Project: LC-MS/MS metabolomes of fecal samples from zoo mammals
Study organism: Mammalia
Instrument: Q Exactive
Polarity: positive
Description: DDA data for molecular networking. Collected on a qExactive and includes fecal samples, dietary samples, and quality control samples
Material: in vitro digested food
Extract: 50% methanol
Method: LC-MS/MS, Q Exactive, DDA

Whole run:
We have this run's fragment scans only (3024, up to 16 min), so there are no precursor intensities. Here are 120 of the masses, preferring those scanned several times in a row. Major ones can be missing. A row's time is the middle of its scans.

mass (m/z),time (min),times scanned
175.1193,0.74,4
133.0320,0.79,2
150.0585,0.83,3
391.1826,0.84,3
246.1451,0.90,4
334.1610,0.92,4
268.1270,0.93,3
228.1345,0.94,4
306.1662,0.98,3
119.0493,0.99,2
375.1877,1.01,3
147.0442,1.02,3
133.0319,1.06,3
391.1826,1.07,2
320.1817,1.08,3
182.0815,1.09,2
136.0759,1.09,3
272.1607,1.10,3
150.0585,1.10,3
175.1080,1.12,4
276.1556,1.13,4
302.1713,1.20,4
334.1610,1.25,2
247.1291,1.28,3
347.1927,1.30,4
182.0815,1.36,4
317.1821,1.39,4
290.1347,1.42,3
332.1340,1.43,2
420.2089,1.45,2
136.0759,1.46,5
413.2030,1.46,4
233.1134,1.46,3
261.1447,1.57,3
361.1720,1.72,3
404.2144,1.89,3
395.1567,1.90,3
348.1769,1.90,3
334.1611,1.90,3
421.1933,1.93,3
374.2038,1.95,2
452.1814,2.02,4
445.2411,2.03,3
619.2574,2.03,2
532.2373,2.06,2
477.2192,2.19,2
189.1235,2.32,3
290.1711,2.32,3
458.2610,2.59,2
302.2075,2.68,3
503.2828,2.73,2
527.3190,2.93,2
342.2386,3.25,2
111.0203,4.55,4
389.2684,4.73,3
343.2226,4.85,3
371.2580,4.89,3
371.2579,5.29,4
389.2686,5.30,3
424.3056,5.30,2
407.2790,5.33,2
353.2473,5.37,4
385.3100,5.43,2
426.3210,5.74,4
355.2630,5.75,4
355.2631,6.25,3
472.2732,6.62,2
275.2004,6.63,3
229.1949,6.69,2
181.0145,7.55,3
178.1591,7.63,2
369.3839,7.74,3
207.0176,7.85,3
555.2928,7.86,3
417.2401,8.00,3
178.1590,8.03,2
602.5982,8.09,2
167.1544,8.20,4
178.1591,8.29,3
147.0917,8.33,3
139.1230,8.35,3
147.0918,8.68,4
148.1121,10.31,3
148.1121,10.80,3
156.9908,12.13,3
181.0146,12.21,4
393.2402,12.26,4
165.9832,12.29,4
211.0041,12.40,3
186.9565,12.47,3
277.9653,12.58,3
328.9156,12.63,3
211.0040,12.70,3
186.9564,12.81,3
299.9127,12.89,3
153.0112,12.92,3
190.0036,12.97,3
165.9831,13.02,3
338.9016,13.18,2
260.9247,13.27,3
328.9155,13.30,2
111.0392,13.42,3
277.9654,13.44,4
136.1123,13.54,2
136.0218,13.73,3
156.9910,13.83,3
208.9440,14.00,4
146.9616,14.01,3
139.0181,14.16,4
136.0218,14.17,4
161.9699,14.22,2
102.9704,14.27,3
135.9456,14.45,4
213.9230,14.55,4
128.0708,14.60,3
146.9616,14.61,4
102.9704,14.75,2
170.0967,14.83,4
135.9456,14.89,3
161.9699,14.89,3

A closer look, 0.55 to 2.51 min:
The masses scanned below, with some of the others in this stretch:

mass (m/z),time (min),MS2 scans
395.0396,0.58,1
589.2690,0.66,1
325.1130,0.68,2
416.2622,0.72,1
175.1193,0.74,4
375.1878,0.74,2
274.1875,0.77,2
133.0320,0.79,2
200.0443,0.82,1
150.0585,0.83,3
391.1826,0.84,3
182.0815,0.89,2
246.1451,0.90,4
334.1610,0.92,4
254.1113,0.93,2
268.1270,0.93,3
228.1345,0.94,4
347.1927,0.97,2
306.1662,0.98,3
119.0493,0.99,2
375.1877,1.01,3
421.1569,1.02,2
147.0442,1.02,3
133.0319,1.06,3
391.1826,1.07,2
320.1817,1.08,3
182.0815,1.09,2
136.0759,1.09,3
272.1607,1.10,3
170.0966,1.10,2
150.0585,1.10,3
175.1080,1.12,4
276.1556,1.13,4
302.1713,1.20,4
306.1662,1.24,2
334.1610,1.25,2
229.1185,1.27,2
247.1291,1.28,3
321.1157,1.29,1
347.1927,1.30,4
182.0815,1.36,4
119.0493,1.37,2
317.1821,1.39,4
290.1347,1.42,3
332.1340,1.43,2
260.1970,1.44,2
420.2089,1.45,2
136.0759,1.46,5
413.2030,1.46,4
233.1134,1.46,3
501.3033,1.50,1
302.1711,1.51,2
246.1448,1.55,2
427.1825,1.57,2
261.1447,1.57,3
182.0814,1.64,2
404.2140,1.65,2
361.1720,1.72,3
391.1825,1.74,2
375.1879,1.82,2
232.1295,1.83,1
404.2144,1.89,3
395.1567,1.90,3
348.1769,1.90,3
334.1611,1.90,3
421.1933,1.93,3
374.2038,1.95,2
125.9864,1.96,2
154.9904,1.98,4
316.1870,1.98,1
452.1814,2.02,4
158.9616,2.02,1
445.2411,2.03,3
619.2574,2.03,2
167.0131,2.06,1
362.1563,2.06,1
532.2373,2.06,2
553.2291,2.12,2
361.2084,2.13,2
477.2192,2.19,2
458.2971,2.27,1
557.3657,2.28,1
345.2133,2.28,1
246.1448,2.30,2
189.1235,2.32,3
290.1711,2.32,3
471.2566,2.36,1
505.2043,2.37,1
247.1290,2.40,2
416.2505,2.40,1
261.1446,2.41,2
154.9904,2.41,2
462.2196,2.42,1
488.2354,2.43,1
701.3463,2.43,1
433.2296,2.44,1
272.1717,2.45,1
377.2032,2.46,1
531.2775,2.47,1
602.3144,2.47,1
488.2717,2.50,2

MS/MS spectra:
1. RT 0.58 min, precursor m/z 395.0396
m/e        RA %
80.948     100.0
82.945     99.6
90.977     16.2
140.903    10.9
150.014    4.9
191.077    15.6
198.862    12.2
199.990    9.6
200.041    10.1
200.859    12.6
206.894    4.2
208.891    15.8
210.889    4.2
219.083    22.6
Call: Reads as inorganic or metal-containing ion.

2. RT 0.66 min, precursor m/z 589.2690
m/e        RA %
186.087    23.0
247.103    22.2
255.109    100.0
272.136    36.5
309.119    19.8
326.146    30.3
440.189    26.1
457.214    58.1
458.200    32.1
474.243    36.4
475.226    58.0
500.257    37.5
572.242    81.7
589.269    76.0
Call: Mass differences fit NH3 to 572.242.

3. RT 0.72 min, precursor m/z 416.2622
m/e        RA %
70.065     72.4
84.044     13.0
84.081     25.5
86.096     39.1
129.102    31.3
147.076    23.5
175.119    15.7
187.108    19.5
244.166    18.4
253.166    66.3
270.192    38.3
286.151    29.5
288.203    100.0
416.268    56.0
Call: Fragments with one fitting formula: 147.076 C5H11N2O3+, 129.102 C6H13N2O+, 86.096 C5H12N+, 84.081 C5H10N+, 84.044 C4H6NO+, 70.065 C4H8N+. Tentative formulas, best first: C17H34N7O5+ 0.16.

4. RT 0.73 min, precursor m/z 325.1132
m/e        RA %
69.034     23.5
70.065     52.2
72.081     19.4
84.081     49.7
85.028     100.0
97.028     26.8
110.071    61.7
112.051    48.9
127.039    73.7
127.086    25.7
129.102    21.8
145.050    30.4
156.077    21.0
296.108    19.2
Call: Mass differences fit C6H12O6 to 145.050. Fragments with one fitting formula: 156.077 C6H10N3O2+, 129.102 C6H13N2O+, 127.086 C6H11N2O+, 127.039 C6H7O3+, 112.051 C4H6N3O+, 110.071 C5H8N3+, 97.028 C5H5O2+, 85.028 C4H5O2+, 84.081 C5H10N+, 72.081 C4H10N+, 70.065 C4H8N+, 69.034 C4H5O+.

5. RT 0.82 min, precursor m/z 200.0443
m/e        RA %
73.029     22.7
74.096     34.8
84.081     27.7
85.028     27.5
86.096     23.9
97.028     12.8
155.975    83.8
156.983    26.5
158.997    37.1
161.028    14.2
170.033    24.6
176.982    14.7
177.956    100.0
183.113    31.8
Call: Mass differences fit CH2O to 170.033. Fragments with one fitting formula: 97.028 C5H5O2+.

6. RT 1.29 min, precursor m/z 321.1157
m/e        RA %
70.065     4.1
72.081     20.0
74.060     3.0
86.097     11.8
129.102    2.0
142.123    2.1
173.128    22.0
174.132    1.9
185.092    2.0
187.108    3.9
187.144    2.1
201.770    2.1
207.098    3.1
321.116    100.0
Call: Fragments with one fitting formula: 173.128 C8H17N2O2+, 142.123 C8H16NO+, 129.102 C6H13N2O+, 86.097 C5H12N+, 74.060 C3H8NO+, 72.081 C4H10N+, 70.065 C4H8N+.

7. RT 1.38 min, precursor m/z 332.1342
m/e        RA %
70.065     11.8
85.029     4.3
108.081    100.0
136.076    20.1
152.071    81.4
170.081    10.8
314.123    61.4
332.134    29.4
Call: [M+H]+ of C14H21NO8; a weak lead is Pyridoxine + O-Hex, Cc1ncc(COC2OC(CO)C(O)C(O)C2O)c(CO)c1O or something close to it. Likely class: Pyridines and derivatives.
Possible structures for C14H21NO8 [M+H]+ (probability):
24% Pyridoxine + O-Hex, Cc1ncc(COC2OC(CO)C(O)C(O)C2O)c(CO)c1O
6% Cc1ncc(COCC2OC(O)C(O)C(O)C2O)c(CO)c1O
4% Cc1ncc(COC2(CO)OC(CO)C(O)C2O)c(CO)c1O
66% none of these
Peak assignments:
m/z 332.134 precursor
m/z 314.123 C14H20NO7+ (H2O lost)
m/z 170.081 C8H12NO3+
m/z 152.071 C8H10NO2+
m/z 136.076 C8H10NO+
m/z 108.081 C7H10N+
m/z 85.029 C4H5O2+
m/z 70.065 C4H8N+

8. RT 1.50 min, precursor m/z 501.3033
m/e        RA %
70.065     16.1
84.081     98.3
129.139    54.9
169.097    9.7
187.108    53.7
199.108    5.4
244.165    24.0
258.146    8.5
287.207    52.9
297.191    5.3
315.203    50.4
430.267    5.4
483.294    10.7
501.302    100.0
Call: C22H41N6O7+; most likely C22H40N6O7 as [M+H]+. No structure assigned. Likely class: Polypeptides.
Possible structures for C22H40N6O7 [M+H]+ (probability):
14% CC(NC(=O)C1CCCN1C(=O)C(C)NC(=O)C(CO)NC(=O)C(N)CCCCN(C)C)C(=O)O (in silico)
86% none of these
Peak assignments:
m/z 501.302 precursor
m/z 483.294 C22H39N6O6+ (H2O lost)
m/z 315.203 C14H27N4O4+
m/z 287.207 C13H27N4O3+
m/z 258.146 C11H20N3O4+
m/z 244.165 C11H22N3O3+
m/z 199.108 C9H15N2O3+
m/z 187.108 C8H15N2O3+
m/z 169.097 C8H13N2O2+
m/z 129.139 C7H17N2+
m/z 84.081 C5H10N+
m/z 70.065 C4H8N+

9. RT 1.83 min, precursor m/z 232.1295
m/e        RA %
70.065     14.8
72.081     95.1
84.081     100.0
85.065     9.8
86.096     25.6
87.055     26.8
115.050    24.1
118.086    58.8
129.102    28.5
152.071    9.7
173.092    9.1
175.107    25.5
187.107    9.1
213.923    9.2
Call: [M+H]+ of C9H17N3O4; a weak lead is Gly-Gly-Val, CC(C)C(NC(=O)CNC(=O)CN)C(=O)O or something close to it. Likely class: Carboxylic acids and derivatives.
Peak assignments:
m/z 187.107 C8H15N2O3+ (CH3NO lost)
m/z 175.107 C7H15N2O3+ (C2H3NO lost)
m/z 173.092 C7H13N2O3+ (C2H5NO lost)
m/z 152.071 C8H10NO2+
m/z 129.102 C6H13N2O+
m/z 118.086 C5H12NO2+
m/z 115.050 C4H7N2O2+
m/z 87.055 C3H7N2O+
m/z 86.096 C5H12N+
m/z 85.065 C5H9O+
m/z 84.081 C5H10N+
m/z 72.081 C4H10N+
m/z 70.065 C4H8N+

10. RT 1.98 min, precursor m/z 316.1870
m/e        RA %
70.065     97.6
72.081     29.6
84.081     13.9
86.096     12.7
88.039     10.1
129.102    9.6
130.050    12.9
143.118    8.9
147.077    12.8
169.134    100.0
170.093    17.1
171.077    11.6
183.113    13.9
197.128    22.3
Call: Likely Pro-Val-Thr, CC(C)C(NC(=O)C1CCCN1)C(=O)NC(C(=O)O)C(C)O or a close isomer (C14H25N3O5, [M+H]+). Likely class: Carboxylic acids and derivatives.
Peak assignments:
m/z 197.128 C10H17N2O2+
m/z 183.113 C9H15N2O2+
m/z 171.077 C7H11N2O3+
m/z 170.093 C7H12N3O2+
m/z 169.134 C9H17N2O+
m/z 147.077 C5H11N2O3+
m/z 143.118 C7H15N2O+
m/z 130.050 C5H8NO3+
m/z 129.102 C6H13N2O+
m/z 88.039 C3H6NO2+
m/z 86.096 C5H12N+
m/z 84.081 C5H10N+
m/z 72.081 C4H10N+
m/z 70.065 C4H8N+

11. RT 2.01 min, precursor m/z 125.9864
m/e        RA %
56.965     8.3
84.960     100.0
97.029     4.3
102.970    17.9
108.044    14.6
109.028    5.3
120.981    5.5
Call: Likely calcium adduct ion: CaC3H4NO2+.

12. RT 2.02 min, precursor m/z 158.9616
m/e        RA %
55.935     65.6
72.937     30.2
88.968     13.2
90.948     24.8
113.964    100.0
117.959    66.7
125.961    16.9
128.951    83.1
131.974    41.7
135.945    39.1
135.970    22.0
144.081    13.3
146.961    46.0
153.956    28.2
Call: Reads as salt cluster ion.

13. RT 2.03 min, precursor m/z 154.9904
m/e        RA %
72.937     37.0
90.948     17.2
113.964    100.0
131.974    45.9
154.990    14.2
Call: Reads as inorganic or metal-containing ion.

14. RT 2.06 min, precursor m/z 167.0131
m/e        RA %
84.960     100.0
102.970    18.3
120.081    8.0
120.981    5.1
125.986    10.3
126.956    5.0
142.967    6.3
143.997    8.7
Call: Reads as inorganic or metal-containing ion.

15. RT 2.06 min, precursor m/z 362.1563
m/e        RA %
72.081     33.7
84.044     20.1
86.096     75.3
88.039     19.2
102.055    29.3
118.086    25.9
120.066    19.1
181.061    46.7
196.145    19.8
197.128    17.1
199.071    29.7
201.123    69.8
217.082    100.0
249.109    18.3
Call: [M+H]+ of C14H23N3O8; a weak lead is Asp-Glu-Val, CC(C)C(NC(=O)C(CCC(=O)O)NC(=O)C(N)CC(=O)O)C(=O)O or something close to it.
Peak assignments:
m/z 249.109 C9H17N2O6+
m/z 217.082 C8H13N2O5+
m/z 201.123 C9H17N2O3+
m/z 199.071 C8H11N2O4+
m/z 197.128 C10H17N2O2+
m/z 196.145 C10H18N3O+
m/z 181.061 C8H9N2O3+
m/z 120.066 C4H10NO3+
m/z 118.086 C5H12NO2+
m/z 102.055 C4H8NO2+
m/z 88.039 C3H6NO2+
m/z 86.096 C5H12N+
m/z 84.044 C4H6NO+
m/z 72.081 C4H10N+

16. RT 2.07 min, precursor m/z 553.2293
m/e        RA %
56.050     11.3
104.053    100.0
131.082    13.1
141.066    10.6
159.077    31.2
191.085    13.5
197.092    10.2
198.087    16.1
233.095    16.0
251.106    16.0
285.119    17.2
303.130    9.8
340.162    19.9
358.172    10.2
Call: C20H37N6O10S+; most likely C20H36N6O10S as [M+H]+. No structure assigned.
Peak assignments:
m/z 340.162 C14H22N5O5+
m/z 285.119 C11H17N4O5+
m/z 198.087 C8H12N3O3+
m/z 197.092 C9H13N2O3+
m/z 159.077 C6H11N2O3+
m/z 141.066 C6H9N2O2+
m/z 131.082 C5H11N2O2+
m/z 104.053 C4H10NS+
m/z 56.050 C3H6N+

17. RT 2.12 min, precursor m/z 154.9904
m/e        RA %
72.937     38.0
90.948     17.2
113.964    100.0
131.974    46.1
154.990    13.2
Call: Reads as inorganic or metal-containing ion.

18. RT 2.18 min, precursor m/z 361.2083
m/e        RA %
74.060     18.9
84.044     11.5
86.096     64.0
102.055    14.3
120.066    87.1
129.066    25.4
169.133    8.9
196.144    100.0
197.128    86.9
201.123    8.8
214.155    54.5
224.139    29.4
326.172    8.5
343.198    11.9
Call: C15H29N4O6+; most likely C15H28N4O6 as [M+H]+. No structure assigned.
Possible structures for C15H28N4O6 [M+H]+ (probability):
11% Gln-Leu-Thr, CC(C)CC(NC(=O)C(N)CCC(N)=O)C(=O)NC(C(=O)O)C(C)O
8% Gln-Ile-Thr, CCC(C)C(NC(=O)C(N)CCC(N)=O)C(=O)NC(C(=O)O)C(C)O
81% none of these
Peak assignments:
m/z 343.198 C15H27N4O5+ (H2O lost)
m/z 326.172 C15H24N3O5+ (H2O + NH3 lost)
m/z 224.139 C11H18N3O2+
m/z 214.155 C10H20N3O2+
m/z 201.123 C9H17N2O3+
m/z 197.128 C10H17N2O2+
m/z 196.144 C10H18N3O+
m/z 169.133 C9H17N2O+
m/z 129.066 C5H9N2O2+
m/z 120.066 C4H10NO3+
m/z 102.055 C4H8NO2+
m/z 86.096 C5H12N+
m/z 84.044 C4H6NO+
m/z 74.060 C3H8NO+

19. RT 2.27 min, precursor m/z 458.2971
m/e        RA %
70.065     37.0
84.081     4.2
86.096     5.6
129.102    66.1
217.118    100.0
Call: Ion formula probably C21H40N5O6+.
Peak assignments:
m/z 217.118 C9H17N2O4+
m/z 129.102 C6H13N2O+
m/z 86.096 C5H12N+
m/z 84.081 C5H10N+
m/z 70.065 C4H8N+

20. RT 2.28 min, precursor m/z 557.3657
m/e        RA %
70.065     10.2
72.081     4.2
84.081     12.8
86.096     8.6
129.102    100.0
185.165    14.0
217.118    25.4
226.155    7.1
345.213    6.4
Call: Tentative formulas, best first: C26H49N6O7+ 0.57. Top candidate: [M+H]+ of C26H48N6O7. Assuming C26H49N6O7+: fragment formulas: 345.213 C15H29N4O5+, 226.155 C11H20N3O2+, 217.118 C9H17N2O4+, 185.165 C10H21N2O+, 129.102 C6H13N2O+, 86.096 C5H12N+, 84.081 C5H10N+, 72.081 C4H10N+, 70.065 C4H8N+.

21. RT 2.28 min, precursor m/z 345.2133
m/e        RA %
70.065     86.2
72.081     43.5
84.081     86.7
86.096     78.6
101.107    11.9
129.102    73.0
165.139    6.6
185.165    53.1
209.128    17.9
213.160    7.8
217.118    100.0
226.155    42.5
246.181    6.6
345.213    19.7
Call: C15H29N4O5+; most likely C15H28N4O5 as [M+H]+. No structure assigned.
Peak assignments:
m/z 345.213 precursor
m/z 246.181 C11H24N3O3+ (C4H5NO2 lost)
m/z 226.155 C11H20N3O2+
m/z 217.118 C9H17N2O4+
m/z 213.160 C11H21N2O2+
m/z 209.128 C11H17N2O2+
m/z 185.165 C10H21N2O+
m/z 165.139 C10H17N2+
m/z 129.102 C6H13N2O+
m/z 101.107 C5H13N2+
m/z 86.096 C5H12N+
m/z 84.081 C5H10N+
m/z 72.081 C4H10N+
m/z 70.065 C4H8N+

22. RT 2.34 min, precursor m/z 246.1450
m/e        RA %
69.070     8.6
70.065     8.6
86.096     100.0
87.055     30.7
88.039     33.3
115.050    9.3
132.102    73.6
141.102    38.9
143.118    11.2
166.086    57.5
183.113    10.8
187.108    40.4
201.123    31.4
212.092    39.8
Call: C10H20N3O4+; most likely C10H19N3O4 as [M+H]+. No structure assigned. Likely class: Carboxylic acids and derivatives.
Possible structures for C10H19N3O4 [M+H]+ (probability):
12% Asn-Leu, CC(C)CC(NC(=O)C(N)CC(N)=O)C(=O)O
4% Asparaginyl-Isoleucine, CCC(C)C(NC(=O)C(N)CC(N)=O)C(=O)O
84% none of these
Peak assignments:
m/z 201.123 C9H17N2O3+ (CH3NO lost)
m/z 187.108 C8H15N2O3+ (C2H5NO lost)
m/z 183.113 C9H15N2O2+ (CH5NO2 lost)
m/z 166.086 C9H12NO2+
m/z 143.118 C7H15N2O+
m/z 141.102 C7H13N2O+
m/z 132.102 C6H14NO2+
m/z 115.050 C4H7N2O2+
m/z 88.039 C3H6NO2+
m/z 87.055 C3H7N2O+
m/z 86.096 C5H12N+
m/z 70.065 C4H8N+
m/z 69.070 C5H9+

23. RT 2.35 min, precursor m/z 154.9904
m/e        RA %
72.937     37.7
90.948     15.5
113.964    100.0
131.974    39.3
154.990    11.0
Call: Reads as inorganic or metal-containing ion.

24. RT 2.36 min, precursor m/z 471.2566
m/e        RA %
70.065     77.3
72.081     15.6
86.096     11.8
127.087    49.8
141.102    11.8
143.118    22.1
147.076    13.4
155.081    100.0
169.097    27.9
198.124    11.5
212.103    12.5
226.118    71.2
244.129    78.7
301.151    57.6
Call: C20H35N6O7+; most likely C20H34N6O7 as [M+H]+. No structure assigned. Likely class: Polypeptides.
Peak assignments:
m/z 301.151 C12H21N4O5+
m/z 244.129 C10H18N3O4+
m/z 226.118 C10H16N3O3+
m/z 212.103 C9H14N3O3+
m/z 198.124 C9H16N3O2+
m/z 169.097 C8H13N2O2+
m/z 155.081 C7H11N2O2+
m/z 147.076 C5H11N2O3+
m/z 143.118 C7H15N2O+
m/z 141.102 C7H13N2O+
m/z 127.087 C6H11N2O+
m/z 86.096 C5H12N+
m/z 72.081 C4H10N+
m/z 70.065 C4H8N+

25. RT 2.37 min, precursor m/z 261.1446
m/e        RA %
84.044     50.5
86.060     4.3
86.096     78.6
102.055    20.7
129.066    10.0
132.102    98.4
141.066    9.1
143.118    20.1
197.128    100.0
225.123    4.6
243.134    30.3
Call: C11H21N2O5+; most likely C11H20N2O5 as [M+H]+. No structure assigned. Likely class: Carboxylic acids and derivatives.
Possible structures for C11H20N2O5 [M+H]+ (probability):
43% glutamylisoleucine, CCC(C)C(NC(=O)C(N)CCC(=O)O)C(=O)O
3% Glu-Leu, CC(C)CC(NC(=O)C(N)CCC(=O)O)C(=O)O
3% gamma-Glu-Ile, CCC(C)C(NC(=O)CCC(N)C(=O)O)C(=O)O
51% none of these
Peak assignments:
m/z 243.134 C11H19N2O4+ (H2O lost)
m/z 225.123 C11H17N2O3+ (2 H2O lost)
m/z 197.128 C10H17N2O2+ (CH2O2 + H2O lost)
m/z 143.118 C7H15N2O+
m/z 141.066 C6H9N2O2+
m/z 132.102 C6H14NO2+
m/z 129.066 C5H9N2O2+
m/z 102.055 C4H8NO2+
m/z 86.096 C5H12N+
m/z 86.060 C4H8NO+
m/z 84.044 C4H6NO+

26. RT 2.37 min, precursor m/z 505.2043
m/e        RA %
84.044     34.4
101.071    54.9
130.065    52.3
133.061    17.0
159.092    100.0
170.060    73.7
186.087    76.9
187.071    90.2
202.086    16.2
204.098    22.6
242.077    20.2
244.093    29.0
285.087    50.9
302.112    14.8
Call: C22H29N6O8+; most likely C22H28N6O8 as [M+H]+. No structure assigned. Likely class: Polypeptides.
Possible structures for C22H28N6O8 [M+H]+ (probability):
22% NC(=O)CCC(NC(=O)C(CC(=O)O)NC(=O)C(N)Cc1c[nH]c2ccccc12)C(=O)NCC(=O)O (in silico)
78% none of these
Peak assignments:
m/z 285.087 C15H13N2O4+
m/z 244.093 C9H14N3O5+
m/z 242.077 C9H12N3O5+
m/z 204.098 C7H14N3O4+
m/z 202.086 C12H12NO2+
m/z 187.071 C7H11N2O4+
m/z 186.087 C7H12N3O3+
m/z 170.060 C11H8NO+
m/z 159.092 C10H11N2+
m/z 133.061 C4H9N2O3+
m/z 130.065 C9H8N+
m/z 101.071 C4H9N2O+
m/z 84.044 C4H6NO+

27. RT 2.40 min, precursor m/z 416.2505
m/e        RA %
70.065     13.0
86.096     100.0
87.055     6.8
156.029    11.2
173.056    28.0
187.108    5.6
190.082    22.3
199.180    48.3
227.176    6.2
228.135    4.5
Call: C18H34N5O6+; most likely C18H33N5O6 as [M+H]+. No structure assigned. Likely class: Polypeptides.
Peak assignments:
m/z 228.135 C10H18N3O3+
m/z 227.176 C12H23N2O2+
m/z 199.180 C11H23N2O+
m/z 190.082 C6H12N3O4+
m/z 187.108 C8H15N2O3+
m/z 173.056 C6H9N2O4+
m/z 156.029 C6H6NO4+
m/z 87.055 C3H7N2O+
m/z 86.096 C5H12N+
m/z 70.065 C4H8N+

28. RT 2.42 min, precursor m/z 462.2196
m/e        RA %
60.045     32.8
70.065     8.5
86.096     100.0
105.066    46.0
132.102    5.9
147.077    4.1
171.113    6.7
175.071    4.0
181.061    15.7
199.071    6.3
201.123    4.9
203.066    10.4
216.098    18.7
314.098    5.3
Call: C18H32N5O9+; most likely C18H31N5O9 as [M+H]+. No structure assigned.
Possible structures for C18H31N5O9 [M+H]+ (probability):
9% CCC(C)C(NC(=O)C(CC(=O)O)NC(=O)C(CCC(N)=O)NC(=O)C(N)CO)C(=O)O (in silico)
4% CC(C)CC(NC(=O)C(CC(=O)O)NC(=O)C(CCC(N)=O)NC(=O)C(N)CO)C(=O)O (in silico)
87% none of these
Peak assignments:
m/z 314.098 C12H16N3O7+
m/z 216.098 C8H14N3O4+
m/z 203.066 C7H11N2O5+
m/z 201.123 C9H17N2O3+
m/z 199.071 C8H11N2O4+
m/z 181.061 C8H9N2O3+
m/z 175.071 C6H11N2O4+
m/z 171.113 C8H15N2O2+
m/z 147.077 C5H11N2O3+
m/z 132.102 C6H14NO2+
m/z 105.066 C3H9N2O2+
m/z 86.096 C5H12N+
m/z 70.065 C4H8N+
m/z 60.045 C2H6NO+

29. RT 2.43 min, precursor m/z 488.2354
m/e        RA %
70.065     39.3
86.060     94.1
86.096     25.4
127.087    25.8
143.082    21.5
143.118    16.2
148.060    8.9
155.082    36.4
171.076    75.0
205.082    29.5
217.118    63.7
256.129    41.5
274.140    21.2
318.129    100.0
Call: C20H34N5O9+; most likely C20H33N5O9 as [M+H]+. No structure assigned.
Possible structures for C20H33N5O9 [M+H]+ (probability):
11% CC(C)CC(NC(=O)CN)C(=O)N1CC(O)CC1C(=O)NCC(=O)NC(CCC(=O)O)C(=O)O
89% none of these
Peak assignments:
m/z 318.129 C12H20N3O7+
m/z 274.140 C11H20N3O5+
m/z 256.129 C11H18N3O4+
m/z 217.118 C9H17N2O4+
m/z 205.082 C7H13N2O5+
m/z 171.076 C7H11N2O3+
m/z 155.082 C7H11N2O2+
m/z 148.060 C5H10NO4+
m/z 143.118 C7H15N2O+
m/z 143.082 C6H11N2O2+
m/z 127.087 C6H11N2O+
m/z 86.096 C5H12N+
m/z 86.060 C4H8NO+
m/z 70.065 C4H8N+

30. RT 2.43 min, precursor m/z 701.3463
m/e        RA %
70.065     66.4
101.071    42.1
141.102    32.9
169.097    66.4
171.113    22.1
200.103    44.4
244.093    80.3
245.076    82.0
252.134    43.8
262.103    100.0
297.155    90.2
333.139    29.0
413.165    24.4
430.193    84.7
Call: C29H49N8O12+; most likely C29H48N8O12 as [M+H]+. No structure assigned.
Peak assignments:
m/z 413.165 C16H29O12+
m/z 297.155 C13H21N4O4+
m/z 262.103 C9H16N3O6+
m/z 252.134 C12H18N3O3+
m/z 245.076 C9H13N2O6+
m/z 244.093 C9H14N3O5+
m/z 200.103 C8H14N3O3+
m/z 171.113 C8H15N2O2+
m/z 169.097 C8H13N2O2+
m/z 141.102 C7H13N2O+
m/z 101.071 C4H9N2O+
m/z 70.065 C4H8N+

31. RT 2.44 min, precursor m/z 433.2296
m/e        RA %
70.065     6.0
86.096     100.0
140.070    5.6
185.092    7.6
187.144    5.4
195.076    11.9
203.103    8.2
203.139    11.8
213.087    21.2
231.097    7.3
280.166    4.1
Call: C18H33N4O8+; most likely C18H32N4O8 as [M+H]+. No structure assigned. Likely class: Polypeptides.
Possible structures for C18H32N4O8 [M+H]+ (probability):
10% CCC(C)C(NC(=O)C(NC(=O)C(N)CCC(=O)O)C(C)O)C(=O)NC(C)C(=O)O (in silico)
90% none of these
Peak assignments:
m/z 280.166 C14H22N3O3+
m/z 231.097 C9H15N2O5+
m/z 213.087 C9H13N2O4+
m/z 203.139 C9H19N2O3+
m/z 203.103 C8H15N2O4+
m/z 195.076 C9H11N2O3+
m/z 187.144 C9H19N2O2+
m/z 185.092 C8H13N2O3+
m/z 140.070 C7H10NO2+
m/z 86.096 C5H12N+
m/z 70.065 C4H8N+

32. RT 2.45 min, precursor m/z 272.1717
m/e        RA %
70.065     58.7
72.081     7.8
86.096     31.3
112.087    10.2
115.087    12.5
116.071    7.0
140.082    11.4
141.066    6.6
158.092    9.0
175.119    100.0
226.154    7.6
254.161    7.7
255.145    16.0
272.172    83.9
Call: Formula C11H21N5O3, ion [M+H]+. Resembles Prolylarginine (N=C(N)NCCCC(NC(=O)C1CCCN1)C(=O)O) but not peak for peak; possibly an isomer. Belongs to Carboxylic acids and derivatives.
Peak assignments:
m/z 272.172 precursor
m/z 255.145 C11H19N4O3+ (NH3 lost)
m/z 254.161 C11H20N5O2+ (H2O lost)
m/z 175.119 C6H15N4O2+ (C5H7NO lost)
m/z 158.092 C6H12N3O2+
m/z 141.066 C6H9N2O2+
m/z 140.082 C6H10N3O+
m/z 116.071 C5H10NO2+
m/z 115.087 C5H11N2O+
m/z 112.087 C5H10N3+
m/z 72.081 C4H10N+
m/z 70.065 C4H8N+

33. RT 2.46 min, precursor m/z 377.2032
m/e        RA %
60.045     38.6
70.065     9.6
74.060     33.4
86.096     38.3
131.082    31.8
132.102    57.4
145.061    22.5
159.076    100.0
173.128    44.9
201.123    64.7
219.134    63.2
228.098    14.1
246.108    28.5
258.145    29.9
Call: C15H29N4O7+; most likely C15H28N4O7 as [M+H]+. No structure assigned. Likely class: Polypeptides.
Peak assignments:
m/z 258.145 C11H20N3O4+
m/z 246.108 C9H16N3O5+
m/z 228.098 C9H14N3O4+
m/z 219.134 C9H19N2O4+
m/z 201.123 C9H17N2O3+
m/z 173.128 C8H17N2O2+
m/z 159.076 C6H11N2O3+
m/z 145.061 C5H9N2O3+
m/z 132.102 C6H14NO2+
m/z 131.082 C5H11N2O2+
m/z 86.096 C5H12N+
m/z 74.060 C3H8NO+
m/z 70.065 C4H8N+
m/z 60.045 C2H6NO+

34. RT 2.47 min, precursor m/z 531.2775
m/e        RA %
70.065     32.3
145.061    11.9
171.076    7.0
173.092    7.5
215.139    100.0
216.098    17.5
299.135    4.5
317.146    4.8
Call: C22H39N6O9+; most likely C22H38N6O9 as [M+H]+. No structure assigned. Likely class: Carboxylic acids and derivatives.
Peak assignments:
m/z 317.146 C12H21N4O6+
m/z 299.135 C12H19N4O5+
m/z 216.098 C8H14N3O4+
m/z 215.139 C10H19N2O3+
m/z 173.092 C7H13N2O3+
m/z 171.076 C7H11N2O3+
m/z 145.061 C5H9N2O3+
m/z 70.065 C4H8N+

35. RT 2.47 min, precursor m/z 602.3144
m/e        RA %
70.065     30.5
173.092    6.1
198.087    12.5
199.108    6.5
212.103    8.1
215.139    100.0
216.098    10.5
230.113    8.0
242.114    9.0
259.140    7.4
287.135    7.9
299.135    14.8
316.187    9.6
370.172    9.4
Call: C25H44N7O10+; most likely C25H43N7O10 as [M+H]+. No structure assigned.
Peak assignments:
m/z 370.172 C15H24N5O6+
m/z 316.187 C14H26N3O5+
m/z 299.135 C12H19N4O5+
m/z 287.135 C11H19N4O5+
m/z 259.140 C10H19N4O4+
m/z 242.114 C10H16N3O4+
m/z 230.113 C9H16N3O4+
m/z 216.098 C8H14N3O4+
m/z 215.139 C10H19N2O3+
m/z 212.103 C9H14N3O3+
m/z 199.108 C9H15N2O3+
m/z 198.087 C8H12N3O3+
m/z 173.092 C7H13N2O3+
m/z 70.065 C4H8N+

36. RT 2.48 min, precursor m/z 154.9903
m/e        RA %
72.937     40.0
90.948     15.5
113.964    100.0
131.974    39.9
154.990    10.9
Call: Reads as inorganic or metal-containing ion.

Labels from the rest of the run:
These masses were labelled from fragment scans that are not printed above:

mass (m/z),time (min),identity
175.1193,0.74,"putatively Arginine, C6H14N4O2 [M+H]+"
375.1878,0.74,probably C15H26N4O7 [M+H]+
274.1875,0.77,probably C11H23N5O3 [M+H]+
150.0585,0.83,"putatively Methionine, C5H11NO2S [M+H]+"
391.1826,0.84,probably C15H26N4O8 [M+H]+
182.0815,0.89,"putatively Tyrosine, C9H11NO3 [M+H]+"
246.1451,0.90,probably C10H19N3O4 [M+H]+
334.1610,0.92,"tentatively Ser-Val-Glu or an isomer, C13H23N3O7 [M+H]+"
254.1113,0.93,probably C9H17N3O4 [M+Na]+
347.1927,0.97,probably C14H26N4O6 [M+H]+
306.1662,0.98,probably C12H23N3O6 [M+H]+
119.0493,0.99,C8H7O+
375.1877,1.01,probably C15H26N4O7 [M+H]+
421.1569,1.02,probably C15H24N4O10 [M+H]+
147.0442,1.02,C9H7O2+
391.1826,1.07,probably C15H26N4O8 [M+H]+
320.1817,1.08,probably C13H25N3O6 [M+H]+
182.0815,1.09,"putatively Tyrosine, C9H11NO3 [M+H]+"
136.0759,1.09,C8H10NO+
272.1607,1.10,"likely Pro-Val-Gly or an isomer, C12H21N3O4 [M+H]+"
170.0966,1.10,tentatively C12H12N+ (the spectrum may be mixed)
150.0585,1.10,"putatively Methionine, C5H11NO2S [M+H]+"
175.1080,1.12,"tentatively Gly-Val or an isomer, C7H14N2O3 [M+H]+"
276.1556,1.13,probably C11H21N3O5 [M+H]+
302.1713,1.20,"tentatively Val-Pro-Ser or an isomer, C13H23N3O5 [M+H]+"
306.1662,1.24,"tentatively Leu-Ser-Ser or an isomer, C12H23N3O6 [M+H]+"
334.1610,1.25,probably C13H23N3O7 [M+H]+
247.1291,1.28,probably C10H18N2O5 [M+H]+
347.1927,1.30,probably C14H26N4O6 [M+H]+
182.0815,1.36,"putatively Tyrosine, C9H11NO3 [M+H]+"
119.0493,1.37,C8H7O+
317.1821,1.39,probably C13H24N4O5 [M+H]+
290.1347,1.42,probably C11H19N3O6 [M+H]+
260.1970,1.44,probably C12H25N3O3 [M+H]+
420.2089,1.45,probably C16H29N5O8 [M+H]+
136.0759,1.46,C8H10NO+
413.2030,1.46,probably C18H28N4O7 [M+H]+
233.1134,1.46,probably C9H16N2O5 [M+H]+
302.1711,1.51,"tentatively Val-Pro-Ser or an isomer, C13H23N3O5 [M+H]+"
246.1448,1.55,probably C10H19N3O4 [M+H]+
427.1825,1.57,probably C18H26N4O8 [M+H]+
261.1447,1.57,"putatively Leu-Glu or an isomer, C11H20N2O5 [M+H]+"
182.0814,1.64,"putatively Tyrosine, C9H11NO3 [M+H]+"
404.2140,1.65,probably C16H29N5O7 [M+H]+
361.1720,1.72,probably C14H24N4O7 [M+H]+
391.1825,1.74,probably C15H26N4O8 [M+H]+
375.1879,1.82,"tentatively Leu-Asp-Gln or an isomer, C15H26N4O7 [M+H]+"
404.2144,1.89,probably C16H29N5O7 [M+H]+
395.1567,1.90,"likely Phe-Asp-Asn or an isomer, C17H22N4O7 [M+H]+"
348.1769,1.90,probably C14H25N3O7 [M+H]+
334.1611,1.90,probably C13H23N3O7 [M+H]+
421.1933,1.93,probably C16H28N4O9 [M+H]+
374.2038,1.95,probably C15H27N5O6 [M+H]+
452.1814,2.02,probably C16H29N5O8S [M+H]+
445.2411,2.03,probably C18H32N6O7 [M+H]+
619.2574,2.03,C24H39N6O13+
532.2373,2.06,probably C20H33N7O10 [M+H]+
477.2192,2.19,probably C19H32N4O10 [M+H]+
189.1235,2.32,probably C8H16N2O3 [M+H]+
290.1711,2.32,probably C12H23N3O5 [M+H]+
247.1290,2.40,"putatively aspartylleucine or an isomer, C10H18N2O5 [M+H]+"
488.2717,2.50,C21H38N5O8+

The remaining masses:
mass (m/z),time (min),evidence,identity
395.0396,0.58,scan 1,probably an inorganic or metal-containing ion
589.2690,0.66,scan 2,unknown
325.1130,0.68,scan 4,unknown
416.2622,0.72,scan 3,unknown
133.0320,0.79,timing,probably [M+H-NH3]+ of the molecule that gives 150.0585 (putatively Methionine)
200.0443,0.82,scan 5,unknown
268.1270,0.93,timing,probably [M+Na]+ of the molecule that gives 246.1451 (C10H19N3O4)
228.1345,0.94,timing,probably [M+H-H2O]+ of the molecule that gives 246.1451 (C10H19N3O4)
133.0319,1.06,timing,probably [M+H-NH3]+ of the molecule that gives 150.0585 (putatively Methionine)
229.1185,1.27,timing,probably [M+H-H2O]+ of the molecule that gives 247.1291 (C10H18N2O5)
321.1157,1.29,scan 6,unknown
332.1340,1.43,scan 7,"tentatively Pyridoxine + O-Hex or an isomer, C14H21NO8 [M+H]+"
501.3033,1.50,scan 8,probably C22H40N6O7 [M+H]+
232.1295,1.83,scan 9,"tentatively Gly-Gly-Val or an isomer, C9H17N3O4 [M+H]+"
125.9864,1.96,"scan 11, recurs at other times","probably a calcium adduct ion (perhaps background, or a peak's tail)"
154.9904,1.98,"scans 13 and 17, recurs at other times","probably an inorganic or metal-containing ion (perhaps background, or a peak's tail)"
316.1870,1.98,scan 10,"likely Pro-Val-Thr or an isomer, C14H25N3O5 [M+H]+"
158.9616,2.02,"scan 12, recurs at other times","probably a salt cluster ion (perhaps background, or a peak's tail)"
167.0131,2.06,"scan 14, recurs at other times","probably an inorganic or metal-containing ion (perhaps background, or a peak's tail)"
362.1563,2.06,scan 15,"tentatively Asp-Glu-Val or an isomer, C14H23N3O8 [M+H]+"
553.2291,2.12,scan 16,probably C20H36N6O10S [M+H]+
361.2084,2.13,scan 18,probably C15H28N4O6 [M+H]+
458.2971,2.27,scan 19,tentatively C21H40N5O6+
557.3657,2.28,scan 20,unknown
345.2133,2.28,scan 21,probably C15H28N4O5 [M+H]+
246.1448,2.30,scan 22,probably C10H19N3O4 [M+H]+
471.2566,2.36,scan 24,probably C20H34N6O7 [M+H]+
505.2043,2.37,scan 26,probably C22H28N6O8 [M+H]+
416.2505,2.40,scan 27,probably C18H33N5O6 [M+H]+
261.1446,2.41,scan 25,probably C11H20N2O5 [M+H]+
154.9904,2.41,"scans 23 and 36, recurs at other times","probably an inorganic or metal-containing ion (perhaps background, or a peak's tail)"
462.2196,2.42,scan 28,probably C18H31N5O9 [M+H]+
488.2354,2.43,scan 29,probably C20H33N5O9 [M+H]+
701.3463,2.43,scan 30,probably C29H48N8O12 [M+H]+
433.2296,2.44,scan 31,probably C18H32N4O8 [M+H]+
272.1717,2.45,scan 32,"tentatively Prolylarginine or an isomer, C11H21N5O3 [M+H]+"
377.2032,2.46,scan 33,probably C15H28N4O7 [M+H]+
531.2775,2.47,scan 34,probably C22H38N6O9 [M+H]+
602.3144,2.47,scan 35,probably C25H43N7O10 [M+H]+

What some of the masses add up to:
- At 0.83 min, 2 masses probably come from one molecule, putatively Methionine (C5H11NO2S): 150.0585 [M+H]+ and 133.0320 [M+H-NH3]+.
- At 0.90 min, 3 masses probably come from one molecule, C10H19N3O4: 246.1451 [M+H]+, 268.1270 [M+Na]+ and 228.1345 [M+H-H2O]+.
- At 1.10 min, 2 masses probably come from one molecule, putatively Methionine (C5H11NO2S): 150.0585 [M+H]+ and 133.0319 [M+H-NH3]+.
- At 1.28 min, 2 masses probably come from one molecule, C10H18N2O5: 247.1291 [M+H]+ and 229.1185 [M+H-H2O]+.